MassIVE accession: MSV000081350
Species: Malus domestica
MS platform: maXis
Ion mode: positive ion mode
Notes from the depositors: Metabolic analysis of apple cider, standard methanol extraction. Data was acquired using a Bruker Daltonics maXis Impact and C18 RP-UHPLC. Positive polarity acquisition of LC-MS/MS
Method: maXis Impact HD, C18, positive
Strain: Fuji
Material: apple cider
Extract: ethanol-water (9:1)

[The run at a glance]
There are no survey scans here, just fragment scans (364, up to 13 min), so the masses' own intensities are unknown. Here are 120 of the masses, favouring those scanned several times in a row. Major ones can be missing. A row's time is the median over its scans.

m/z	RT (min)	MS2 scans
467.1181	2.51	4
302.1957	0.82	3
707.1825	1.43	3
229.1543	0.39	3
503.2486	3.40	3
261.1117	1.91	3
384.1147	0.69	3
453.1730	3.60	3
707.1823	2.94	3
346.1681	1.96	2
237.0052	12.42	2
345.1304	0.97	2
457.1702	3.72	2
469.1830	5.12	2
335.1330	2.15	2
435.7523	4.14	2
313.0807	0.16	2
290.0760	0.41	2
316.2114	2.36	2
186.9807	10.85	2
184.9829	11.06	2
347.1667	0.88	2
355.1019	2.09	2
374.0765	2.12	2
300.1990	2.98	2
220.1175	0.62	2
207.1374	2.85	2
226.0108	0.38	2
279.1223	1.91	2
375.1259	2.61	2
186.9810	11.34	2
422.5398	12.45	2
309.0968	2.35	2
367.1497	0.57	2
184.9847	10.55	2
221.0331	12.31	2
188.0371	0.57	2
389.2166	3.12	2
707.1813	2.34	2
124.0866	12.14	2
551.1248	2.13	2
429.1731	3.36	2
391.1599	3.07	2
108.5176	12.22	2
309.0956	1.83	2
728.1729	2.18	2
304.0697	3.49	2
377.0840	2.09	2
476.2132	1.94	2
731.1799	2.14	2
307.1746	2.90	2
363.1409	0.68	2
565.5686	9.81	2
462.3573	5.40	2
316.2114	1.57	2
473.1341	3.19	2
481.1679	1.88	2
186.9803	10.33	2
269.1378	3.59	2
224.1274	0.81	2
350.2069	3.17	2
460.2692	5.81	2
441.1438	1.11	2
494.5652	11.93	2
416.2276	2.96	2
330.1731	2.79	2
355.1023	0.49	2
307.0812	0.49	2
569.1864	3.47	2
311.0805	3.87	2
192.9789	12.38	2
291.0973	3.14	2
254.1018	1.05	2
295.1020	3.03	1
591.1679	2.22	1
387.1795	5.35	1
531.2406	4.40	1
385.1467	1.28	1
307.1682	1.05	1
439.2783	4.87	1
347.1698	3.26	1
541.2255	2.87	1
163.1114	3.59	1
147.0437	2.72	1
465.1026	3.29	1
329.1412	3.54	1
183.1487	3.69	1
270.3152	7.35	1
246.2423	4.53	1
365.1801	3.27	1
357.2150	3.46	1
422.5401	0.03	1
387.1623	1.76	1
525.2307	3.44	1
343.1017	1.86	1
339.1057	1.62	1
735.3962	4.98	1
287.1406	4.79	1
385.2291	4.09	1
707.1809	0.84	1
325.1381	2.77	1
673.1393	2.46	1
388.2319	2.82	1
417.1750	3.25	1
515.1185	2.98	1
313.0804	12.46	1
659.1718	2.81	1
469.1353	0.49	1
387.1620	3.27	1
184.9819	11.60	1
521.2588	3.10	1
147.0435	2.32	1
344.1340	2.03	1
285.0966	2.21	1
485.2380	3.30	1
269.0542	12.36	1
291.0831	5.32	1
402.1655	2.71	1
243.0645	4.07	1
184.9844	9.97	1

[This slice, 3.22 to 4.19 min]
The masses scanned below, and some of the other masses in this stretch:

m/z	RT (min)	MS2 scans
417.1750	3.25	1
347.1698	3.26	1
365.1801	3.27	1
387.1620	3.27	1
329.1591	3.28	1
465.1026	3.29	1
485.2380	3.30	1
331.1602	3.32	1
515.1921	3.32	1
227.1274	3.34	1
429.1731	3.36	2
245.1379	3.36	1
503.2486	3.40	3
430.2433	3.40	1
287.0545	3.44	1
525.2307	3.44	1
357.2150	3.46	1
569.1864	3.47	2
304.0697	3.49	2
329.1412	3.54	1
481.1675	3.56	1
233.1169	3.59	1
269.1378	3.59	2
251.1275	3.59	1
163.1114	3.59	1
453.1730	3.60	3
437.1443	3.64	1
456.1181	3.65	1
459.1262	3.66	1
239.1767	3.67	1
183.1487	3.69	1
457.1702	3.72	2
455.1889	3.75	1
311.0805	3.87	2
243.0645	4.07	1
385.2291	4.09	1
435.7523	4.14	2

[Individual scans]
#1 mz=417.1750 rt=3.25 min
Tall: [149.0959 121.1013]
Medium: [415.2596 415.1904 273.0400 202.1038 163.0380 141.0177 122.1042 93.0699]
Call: Ion formula C19H29O10+; adduct and structure open.
Peak formulas, by exact mass:
93.0699 C7H9+
121.1013 C9H13+
141.0177 C6H5O4+
149.0959 C10H13O+
163.0380 C9H7O3+

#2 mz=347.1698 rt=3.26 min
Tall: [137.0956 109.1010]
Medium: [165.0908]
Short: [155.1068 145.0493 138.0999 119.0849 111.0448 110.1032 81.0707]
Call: Ion formula C16H27O8+; adduct and structure open.
Peak formulas, by exact mass:
109.1010 C8H13+
137.0956 C9H13O+
155.1068 C9H15O2+
165.0908 C10H13O2+

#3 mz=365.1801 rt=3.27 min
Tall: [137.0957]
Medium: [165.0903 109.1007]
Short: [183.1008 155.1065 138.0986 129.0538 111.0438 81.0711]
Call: Ion C16H29O9+, likely [M+H]+ of C16H28O9; structure open.
Structure candidates for C16H28O9 [M+H]+, most likely first:
0.12 CC(=CCCC(C)CC(=O)O)C(=O)OCC(O)C(O)C(O)C(O)CO (in silico)
0.88 other
Peak formulas, by exact mass:
109.1007 C8H13+
111.0438 C6H7O2+
129.0538 C6H9O3+
137.0957 C9H13O+
155.1065 C9H15O2+
165.0903 C10H13O2+

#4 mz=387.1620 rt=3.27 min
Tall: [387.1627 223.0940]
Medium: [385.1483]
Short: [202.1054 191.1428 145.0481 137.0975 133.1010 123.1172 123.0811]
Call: Appears at about the same time as scan 3, and together they fit one molecule, C16H28O9, as [M+H]+ there and [M+Na]+ here. So this ion is probably C16H28NaO9+.
Peak formulas, by exact mass:
123.0811 C8H11O+
123.1172 C9H15+
133.1010 C10H13+
191.1428 C13H19O+
223.0940 C10H16NaO4+
387.1627 C16H28NaO9+ (precursor)

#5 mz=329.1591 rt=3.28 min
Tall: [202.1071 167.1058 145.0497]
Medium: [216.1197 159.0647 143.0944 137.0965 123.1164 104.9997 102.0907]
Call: Mass differences fit C6H10O5 to 167.1058. Low-mass fragments fit 137.0965 C9H13O+, 123.1164 C9H15+. No formula scored well. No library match.

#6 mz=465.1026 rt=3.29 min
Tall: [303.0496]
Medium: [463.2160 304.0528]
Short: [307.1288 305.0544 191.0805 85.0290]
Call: Ion formula C21H21O12+; adduct and structure open. Likely class: Flavonoids.
Peak formulas, by exact mass:
303.0496 C15H11O7+

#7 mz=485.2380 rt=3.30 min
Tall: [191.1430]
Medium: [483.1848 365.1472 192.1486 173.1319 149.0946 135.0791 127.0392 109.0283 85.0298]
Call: Ion formula C24H37O10+; adduct and structure open. This ion alone may not settle the call.
Peak formulas, by exact mass:
109.0283 C6H5O2+
127.0392 C6H7O3+
173.1319 C13H17+
191.1430 C13H19O+

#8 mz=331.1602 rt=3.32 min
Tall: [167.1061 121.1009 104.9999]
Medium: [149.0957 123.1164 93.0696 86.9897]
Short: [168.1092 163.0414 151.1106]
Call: Low-mass fragments fit 123.1164 C9H15+, 121.1009 C9H13+, 93.0696 C7H9+. No formula scored well. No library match.

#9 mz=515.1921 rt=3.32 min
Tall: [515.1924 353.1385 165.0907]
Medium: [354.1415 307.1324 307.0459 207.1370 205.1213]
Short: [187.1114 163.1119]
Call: Best ion formula, uncertain: C22H36NaO10S+.
Peak formulas, by exact mass:
163.1119 C11H15O+
165.0907 C10H13O2+
187.1114 C13H15O+
205.1213 C13H17O2+
207.1370 C13H19O2+
307.1324 C15H24NaO3S+
353.1385 C16H26NaO5S+
515.1924 C22H36NaO10S+ (precursor)

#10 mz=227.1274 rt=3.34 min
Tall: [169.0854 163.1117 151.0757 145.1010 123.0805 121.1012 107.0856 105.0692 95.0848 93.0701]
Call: Ion C12H19O4+, likely [M+H]+ of C12H18O4; structure open.
Peak formulas, by exact mass:
93.0701 C7H9+
95.0848 C7H11+
105.0692 C8H9+
107.0856 C8H11+
121.1012 C9H13+
123.0805 C8H11O+
145.1010 C11H13+
151.0757 C9H11O2+ (C3H8O2 lost)
163.1117 C11H15O+ (CH2O2 + H2O lost)
169.0854 C9H13O3+ (C3H6O lost)

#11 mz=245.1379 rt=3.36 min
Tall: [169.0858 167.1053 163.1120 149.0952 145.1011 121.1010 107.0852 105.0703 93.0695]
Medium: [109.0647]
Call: Ion C12H21O5+, likely [M+H]+ of C12H20O5; structure open.
Peak formulas, by exact mass:
93.0695 C7H9+
105.0703 C8H9+
107.0852 C8H11+
109.0647 C7H9O+
121.1010 C9H13+
145.1011 C11H13+
149.0952 C10H13O+
163.1120 C11H15O+
167.1053 C10H15O2+ (C2H6O3 lost)
169.0858 C9H13O3+ (C3H8O2 lost)

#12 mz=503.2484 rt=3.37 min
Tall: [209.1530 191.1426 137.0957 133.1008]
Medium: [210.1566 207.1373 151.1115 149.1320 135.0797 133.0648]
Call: [M+H]+ of C24H38O11; a weak lead is CC1=C(C=CC(C)OC2OC(COC3OCC(O)C(O)C3O)C(O)C(O)C2O)C(C)(C)CC(=O)C1 or something close to it. Likely class: Fatty Acyls.
Structure candidates for C24H38O11 [M+H]+, most likely first:
0.25 CC1=C(C=CC(C)OC2OC(COC3OCC(O)C(O)C3O)C(O)C(O)C2O)C(C)(C)CC(=O)C1
0.07 CC1=CC(=O)CC(C)(C)C1C=CC(C)OC1OC(COC2OC(CO)C(O)C2O)C(O)C(O)C1O
0.05 CC1=C(C=CC(C)OC2OC(CO)C(O)C(O)C2OC2OCC(O)(CO)C2O)C(C)(C)CC(=O)C1
0.03 3-Oxo-alpha-ionol 9-[apiosyl-(1->6)-glucoside], CC1=CC(=O)CC(C)(C)C1C=CC(C)OC1OC(COC2OCC(O)(CO)C2O)C(O)C(O)C1O
0.60 other
Peak formulas, by exact mass:
133.0648 C9H9O+
133.1008 C10H13+
135.0797 C9H11O+
137.0957 C9H13O+
149.1320 C11H17+
151.1115 C10H15O+
191.1426 C13H19O+
207.1373 C13H19O2+
209.1530 C13H21O2+

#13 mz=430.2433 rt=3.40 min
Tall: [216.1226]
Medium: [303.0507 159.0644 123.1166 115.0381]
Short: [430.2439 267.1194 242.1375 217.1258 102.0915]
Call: Likely COC(=O)CCC(=O)OCCN1C(C)(C)CC(OC(=O)CCC(=O)OC)CC1(C)C (C21H35NO8, [M+H]+). Likely class: Carboxylic acids and derivatives.
Structure candidates for C21H35NO8 [M+H]+, most likely first:
0.78 COC(=O)CCC(=O)OCCN1C(C)(C)CC(OC(=O)CCC(=O)OC)CC1(C)C
0.22 other
Peak formulas, by exact mass:
102.0915 C5H12NO+
115.0381 C5H7O3+ (piece *C(=O)CCC(=O)OC)
123.1166 C9H15+
159.0644 C7H11O4+ (piece *CCOC(=O)CCC(=O)OC)
216.1226 C10H18NO4+
242.1375 C12H20NO4+
430.2439 C21H36NO8+ (precursor)

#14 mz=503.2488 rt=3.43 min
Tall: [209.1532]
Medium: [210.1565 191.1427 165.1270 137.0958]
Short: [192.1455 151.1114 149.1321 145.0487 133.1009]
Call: [M+H]+ of C24H38O11; a weak lead is CC1=C(C=CC(C)OC2OC(COC3OCC(O)C(O)C3O)C(O)C(O)C2O)C(C)(C)CC(=O)C1 or something close to it. Likely class: Fatty Acyls.
Structure candidates for C24H38O11 [M+H]+, most likely first:
0.25 CC1=C(C=CC(C)OC2OC(COC3OCC(O)C(O)C3O)C(O)C(O)C2O)C(C)(C)CC(=O)C1
0.07 CC1=CC(=O)CC(C)(C)C1C=CC(C)OC1OC(COC2OC(CO)C(O)C2O)C(O)C(O)C1O
0.05 CC1=C(C=CC(C)OC2OC(CO)C(O)C(O)C2OC2OCC(O)(CO)C2O)C(C)(C)CC(=O)C1
0.03 3-Oxo-alpha-ionol 9-[apiosyl-(1->6)-glucoside], CC1=CC(=O)CC(C)(C)C1C=CC(C)OC1OC(COC2OCC(O)(CO)C2O)C(O)C(O)C1O
0.60 other
Peak formulas, by exact mass:
133.1009 C10H13+
137.0958 C9H13O+
149.1321 C11H17+
151.1114 C10H15O+
165.1270 C11H17O+
191.1427 C13H19O+
209.1532 C13H21O2+

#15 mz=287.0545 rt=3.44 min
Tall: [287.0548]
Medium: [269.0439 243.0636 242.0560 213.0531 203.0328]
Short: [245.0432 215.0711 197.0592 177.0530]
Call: Ion formula C15H11O6+; adduct and structure open.
Peak formulas, by exact mass:
197.0592 C13H9O2+ (C2H2O4 lost)
203.0328 C11H7O4+ (C4H4O2 lost)
213.0531 C13H9O3+ (C2H2O3 lost)
242.0560 C14H10O4+•
243.0636 C14H11O4+ (CO2 lost)
245.0432 C13H9O5+ (C2H2O lost)
269.0439 C15H9O5+ (H2O lost)
287.0548 C15H11O6+ (precursor)

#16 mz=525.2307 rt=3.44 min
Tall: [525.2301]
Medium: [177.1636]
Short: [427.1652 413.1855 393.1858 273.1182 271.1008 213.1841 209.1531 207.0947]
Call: Appears at about the same time as scan 12, and the two masses fit one molecule, C24H38O11, as [M+H]+ there and [M+Na]+ here. The ion is then C24H38NaO11+.
Peak formulas, by exact mass:
177.1636 C13H21+
209.1531 C13H21O2+
213.1841 C13H25O2+
271.1008 C9H19O9+
273.1182 C9H21O9+
393.1858 C19H30NaO7+
525.2301 C24H38NaO11+ (precursor)

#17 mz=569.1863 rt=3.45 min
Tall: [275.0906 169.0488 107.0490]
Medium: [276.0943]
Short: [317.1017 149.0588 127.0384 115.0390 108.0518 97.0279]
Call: Ion C26H33O14+, likely [M+H]+ of C26H32O14; structure open. Likely class: Flavonoids.
Peak formulas, by exact mass:
97.0279 C5H5O2+
107.0490 C7H7O+
115.0390 C5H7O3+
127.0384 C6H7O3+
149.0588 C9H9O2+
169.0488 C8H9O4+
275.0906 C15H15O5+
317.1017 C17H17O6+

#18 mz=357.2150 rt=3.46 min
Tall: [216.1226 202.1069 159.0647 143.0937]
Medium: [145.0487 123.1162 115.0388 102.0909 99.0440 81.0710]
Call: Probably not a sample metabolite as such: magnesium adduct ion, MgC17H34N2O2Cl+.

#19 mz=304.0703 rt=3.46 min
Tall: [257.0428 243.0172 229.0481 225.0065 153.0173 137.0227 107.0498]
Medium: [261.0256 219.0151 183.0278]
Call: No formula scored well. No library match.

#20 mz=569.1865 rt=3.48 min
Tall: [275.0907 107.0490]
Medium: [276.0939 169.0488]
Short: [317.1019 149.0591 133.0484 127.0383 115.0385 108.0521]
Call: Ion C26H33O14+, likely [M+H]+ of C26H32O14; structure open. Likely class: Flavonoids.
Peak formulas, by exact mass:
107.0490 C7H7O+
115.0385 C5H7O3+
127.0383 C6H7O3+
133.0484 C5H9O4+
149.0591 C9H9O2+
169.0488 C8H9O4+
275.0907 C15H15O5+
317.1019 C17H17O6+

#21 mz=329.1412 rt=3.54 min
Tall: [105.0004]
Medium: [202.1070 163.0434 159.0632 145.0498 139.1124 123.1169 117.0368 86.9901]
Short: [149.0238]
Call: Low-mass fragments fit 123.1169 C9H15+. No formula scored well. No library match.

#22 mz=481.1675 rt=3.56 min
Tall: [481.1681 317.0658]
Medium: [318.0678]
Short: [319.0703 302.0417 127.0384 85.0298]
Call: Ion formula C21H30NaO11+; adduct and structure open. A better scan would help confirm this.

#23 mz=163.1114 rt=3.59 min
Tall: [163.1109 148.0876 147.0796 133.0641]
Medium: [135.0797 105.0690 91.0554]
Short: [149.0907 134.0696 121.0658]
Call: Ion formula C11H15O+; adduct and structure open.
Peak formulas, by exact mass:
105.0690 C8H9+ (C3H6O lost)
133.0641 C9H9O+ (C2H6 lost)
135.0797 C9H11O+ (C2H4 lost)
147.0796 C10H11O+ (CH4 lost)
148.0876 C10H12O+•
163.1109 C11H15O+ (precursor)

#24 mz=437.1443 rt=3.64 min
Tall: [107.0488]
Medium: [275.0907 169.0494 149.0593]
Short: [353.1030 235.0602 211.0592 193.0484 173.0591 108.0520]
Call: [M+H]+, C21H24O10, C1(CO)OC(Oc2cc(O)cc(O)c2C(=O)CCc2ccc(O)cc2)C(O)C(O)C1O, Phloridzin [level 2] Regioisomers cannot be ruled out by MS2. Class: Flavonoids.
Peak formulas, by exact mass:
107.0488 C7H7O+
149.0593 C9H9O2+
169.0494 C8H9O4+
173.0591 C11H9O2+
193.0484 C10H9O4+
211.0592 C10H11O5+
235.0602 C12H11O5+
275.0907 C15H15O5+

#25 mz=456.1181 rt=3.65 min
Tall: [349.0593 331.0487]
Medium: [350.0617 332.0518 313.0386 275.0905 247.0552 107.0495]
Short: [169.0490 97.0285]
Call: Low-mass fragments fit 107.0495 C7H7O+, 97.0285 C5H5O2+. No formula scored well. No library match.

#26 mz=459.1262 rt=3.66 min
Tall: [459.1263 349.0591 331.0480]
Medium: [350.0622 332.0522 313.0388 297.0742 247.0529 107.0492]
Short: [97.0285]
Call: Elutes with scan 24, and together they fit one molecule, C21H24O10, as [M+H]+ there and [M+Na]+ here. The ion is then C21H24NaO10+.

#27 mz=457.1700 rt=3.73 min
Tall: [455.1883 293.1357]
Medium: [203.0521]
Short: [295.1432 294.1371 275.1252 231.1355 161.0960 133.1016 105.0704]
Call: Ion formula C21H29O11+; adduct and structure open. A better scan would help confirm this. Much of the strong signal is not assigned to this ion.

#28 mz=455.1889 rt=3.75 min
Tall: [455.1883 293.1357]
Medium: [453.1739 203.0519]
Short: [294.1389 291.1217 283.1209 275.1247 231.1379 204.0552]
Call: Ion formula C20H32NaO10+; adduct and structure open. A better scan would help confirm this.
Peak formulas, by exact mass:
203.0519 C6H12NaO6+
231.1379 C15H19O2+
275.1247 C14H20NaO4+
293.1357 C14H22NaO5+
455.1883 C20H32NaO10+ (precursor)

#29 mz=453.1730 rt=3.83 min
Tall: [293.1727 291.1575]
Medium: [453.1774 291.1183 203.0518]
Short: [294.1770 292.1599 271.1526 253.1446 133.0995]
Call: Ion C20H30NaO10+, likely [M+Na]+ of C20H30O10; structure open. A better scan would help confirm this.
Peak formulas, by exact mass:
203.0518 C6H12NaO6+
271.1526 C14H23O5+
291.1183 C14H20NaO5+
291.1575 C17H23O4+

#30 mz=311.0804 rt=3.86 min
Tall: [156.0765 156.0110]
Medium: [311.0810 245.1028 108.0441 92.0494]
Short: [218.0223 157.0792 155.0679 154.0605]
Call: Likely Sulfadimethoxine, COc1cc(NS(=O)(=O)c2ccc(N)cc2)nc(OC)n1 (C12H14N4O4S, [M+H]+). Likely class: Benzene and substituted derivatives.
Structure candidates for C12H14N4O4S [M+H]+, most likely first:
0.79 Sulfadimethoxine, COc1cc(NS(=O)(=O)c2ccc(N)cc2)nc(OC)n1
0.09 sulphamoprine, COc1cc(OC)nc(NS(=O)(=O)c2ccc(N)cc2)n1
0.05 Sulfadoxine, COc1ncnc(NS(=O)(=O)c2ccc(N)cc2)c1OC
0.07 other
Peak formulas, by exact mass:
92.0494 C6H6N+ (piece *c1ccc(N)cc1)
108.0441 C6H6NO+
154.0605 C6H8N3O2+ (piece *Nc1cc(OC)nc(OC)n1)
156.0110 C6H6NO2S+ (piece *S(=O)(=O)c1ccc(N)cc1)
156.0765 C6H10N3O2+ (piece *Nc1cc(OC)nc(OC)n1)
218.0223 C6H8N3O4S+ (piece *S(=O)(=O)Nc1cc(OC)nc(OC)n1)
245.1028 C12H13N4O2+ (H2O2S lost)
311.0810 C12H15N4O4S+ (precursor)

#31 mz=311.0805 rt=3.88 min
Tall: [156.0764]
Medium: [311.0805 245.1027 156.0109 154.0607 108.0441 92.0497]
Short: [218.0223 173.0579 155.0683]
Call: Likely Sulfadimethoxine, COc1cc(NS(=O)(=O)c2ccc(N)cc2)nc(OC)n1 (C12H14N4O4S, [M+H]+). Likely class: Benzene and substituted derivatives.
Structure candidates for C12H14N4O4S [M+H]+, most likely first:
0.79 Sulfadimethoxine, COc1cc(NS(=O)(=O)c2ccc(N)cc2)nc(OC)n1
0.09 sulphamoprine, COc1cc(OC)nc(NS(=O)(=O)c2ccc(N)cc2)n1
0.05 Sulfadoxine, COc1ncnc(NS(=O)(=O)c2ccc(N)cc2)c1OC
0.07 other
Peak formulas, by exact mass:
92.0497 C6H6N+ (piece *c1ccc(N)cc1)
108.0441 C6H6NO+
154.0607 C6H8N3O2+ (piece *Nc1cc(OC)nc(OC)n1)
156.0109 C6H6NO2S+ (piece *S(=O)(=O)c1ccc(N)cc1)
156.0764 C6H10N3O2+ (piece *Nc1cc(OC)nc(OC)n1)
218.0223 C6H8N3O4S+ (piece *S(=O)(=O)Nc1cc(OC)nc(OC)n1)
245.1027 C12H13N4O2+ (H2O2S lost)
311.0805 C12H15N4O4S+ (precursor)

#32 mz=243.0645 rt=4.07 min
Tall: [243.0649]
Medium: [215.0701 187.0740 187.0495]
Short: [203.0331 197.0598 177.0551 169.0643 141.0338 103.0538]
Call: Ion C14H11O4+, likely [M+H]+ of C14H10O4; structure open.
Peak formulas, by exact mass:
103.0538 C8H7+
169.0643 C12H9O+ (C2H2O3 lost)
177.0551 C10H9O3+ (C4H2O lost)
187.0740 C12H11O2+ (C2O2 lost)
197.0598 C13H9O2+ (CH2O2 lost)
203.0331 C11H7O4+ (C3H4 lost)
215.0701 C13H11O3+ (CO lost)
243.0649 C14H11O4+ (precursor)

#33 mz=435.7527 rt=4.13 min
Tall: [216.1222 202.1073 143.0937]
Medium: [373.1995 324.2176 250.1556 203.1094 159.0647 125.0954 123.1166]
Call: Low-mass fragments fit 123.1166 C9H15+. No formula scored well. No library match.

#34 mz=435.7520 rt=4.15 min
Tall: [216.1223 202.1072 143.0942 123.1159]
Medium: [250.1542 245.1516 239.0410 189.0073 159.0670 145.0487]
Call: Low-mass fragments fit 123.1159 C9H15+. No formula scored well. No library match.

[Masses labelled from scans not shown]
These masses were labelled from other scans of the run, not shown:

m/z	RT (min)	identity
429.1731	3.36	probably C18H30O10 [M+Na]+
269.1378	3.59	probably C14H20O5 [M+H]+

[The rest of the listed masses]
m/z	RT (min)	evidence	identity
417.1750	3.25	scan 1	C19H29O10+
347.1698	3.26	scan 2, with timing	probably [M+H-H2O]+ of the molecule that gives 365.1801 (C16H28O9)
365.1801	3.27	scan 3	probably C16H28O9 [M+H]+
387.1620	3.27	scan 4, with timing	probably [M+Na]+ of the molecule that gives 365.1801 (C16H28O9)
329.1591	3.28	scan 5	no label
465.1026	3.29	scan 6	C21H21O12+
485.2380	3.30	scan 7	probably C24H37O10+
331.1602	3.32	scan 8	no label
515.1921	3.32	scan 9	tentatively C22H36NaO10S+
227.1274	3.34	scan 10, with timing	probably [M+H-H2O]+ of the molecule that gives 245.1379 (C12H20O5)
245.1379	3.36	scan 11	probably C12H20O5 [M+H]+
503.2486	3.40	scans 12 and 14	tentatively CC1=C(C=CC(C)OC2OC(COC3OCC(O)C(O)C3O)C(O)C(O)C2O)C(C)(C)CC(=O)C1 or an isomer, C24H38O11 [M+H]+
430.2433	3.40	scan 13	likely COC(=O)CCC(=O)OCCN1C(C)(C)CC(OC(=O)CCC(=O)OC)CC1(C)C, C21H35NO8 [M+H]+, usually a lab contaminant
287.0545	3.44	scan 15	C15H11O6+
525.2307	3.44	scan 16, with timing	probably [M+Na]+ of the molecule that gives 503.2486 (C24H38O11)
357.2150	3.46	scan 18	probably a magnesium adduct ion
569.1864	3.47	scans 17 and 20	probably C26H32O14 [M+H]+
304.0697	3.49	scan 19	no label
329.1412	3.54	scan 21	no label
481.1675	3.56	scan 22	probably C21H30NaO11+
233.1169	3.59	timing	probably [M+H-2H2O]+ of the molecule that gives 269.1378 (C14H20O5)
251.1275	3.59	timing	probably [M+H-H2O]+ of the molecule that gives 269.1378 (C14H20O5)
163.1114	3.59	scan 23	C11H15O+
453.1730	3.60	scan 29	probably C20H30O10 [M+Na]+
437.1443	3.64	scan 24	putatively Phloridzin or an isomer, C21H24O10 [M+H]+
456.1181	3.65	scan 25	no label
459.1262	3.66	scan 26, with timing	probably [M+Na]+ of the molecule that gives 437.1443 (putatively Phloridzin or an isomer)
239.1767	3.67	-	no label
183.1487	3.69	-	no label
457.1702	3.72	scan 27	probably C21H29O11+ (the spectrum may be mixed)
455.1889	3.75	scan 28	probably C20H32NaO10+
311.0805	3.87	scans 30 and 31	likely Sulfadimethoxine, C12H14N4O4S [M+H]+, often an added standard
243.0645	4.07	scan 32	probably C14H10O4 [M+H]+
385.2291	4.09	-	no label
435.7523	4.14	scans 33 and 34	no label

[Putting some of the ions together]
- At 3.27 min, 3 masses probably come from one molecule, C16H28O9: 365.1801 [M+H]+, 387.1620 [M+Na]+ and 347.1698 [M+H-H2O]+.
- At 3.36 min, 2 masses probably come from one molecule, C12H20O5: 245.1379 [M+H]+ and 227.1274 [M+H-H2O]+.
- At 3.40 min, 2 masses probably come from one molecule, tentatively CC1=C(C=CC(C)OC2OC(COC3OCC(O)C(O)C3O)C(O)C(O)C2O)C(C)(C)CC(=O)C1 or an isomer (C24H38O11): 503.2486 [M+H]+ and 525.2307 [M+Na]+.
- At 3.59 min, 3 masses probably come from one molecule, C14H20O5: 269.1378 [M+H]+, 251.1275 [M+H-H2O]+ and 233.1169 [M+H-2H2O]+.
- At 3.64 min, 2 masses probably come from one molecule, putatively Phloridzin or an isomer (C21H24O10): 437.1443 [M+H]+ and 459.1262 [M+Na]+.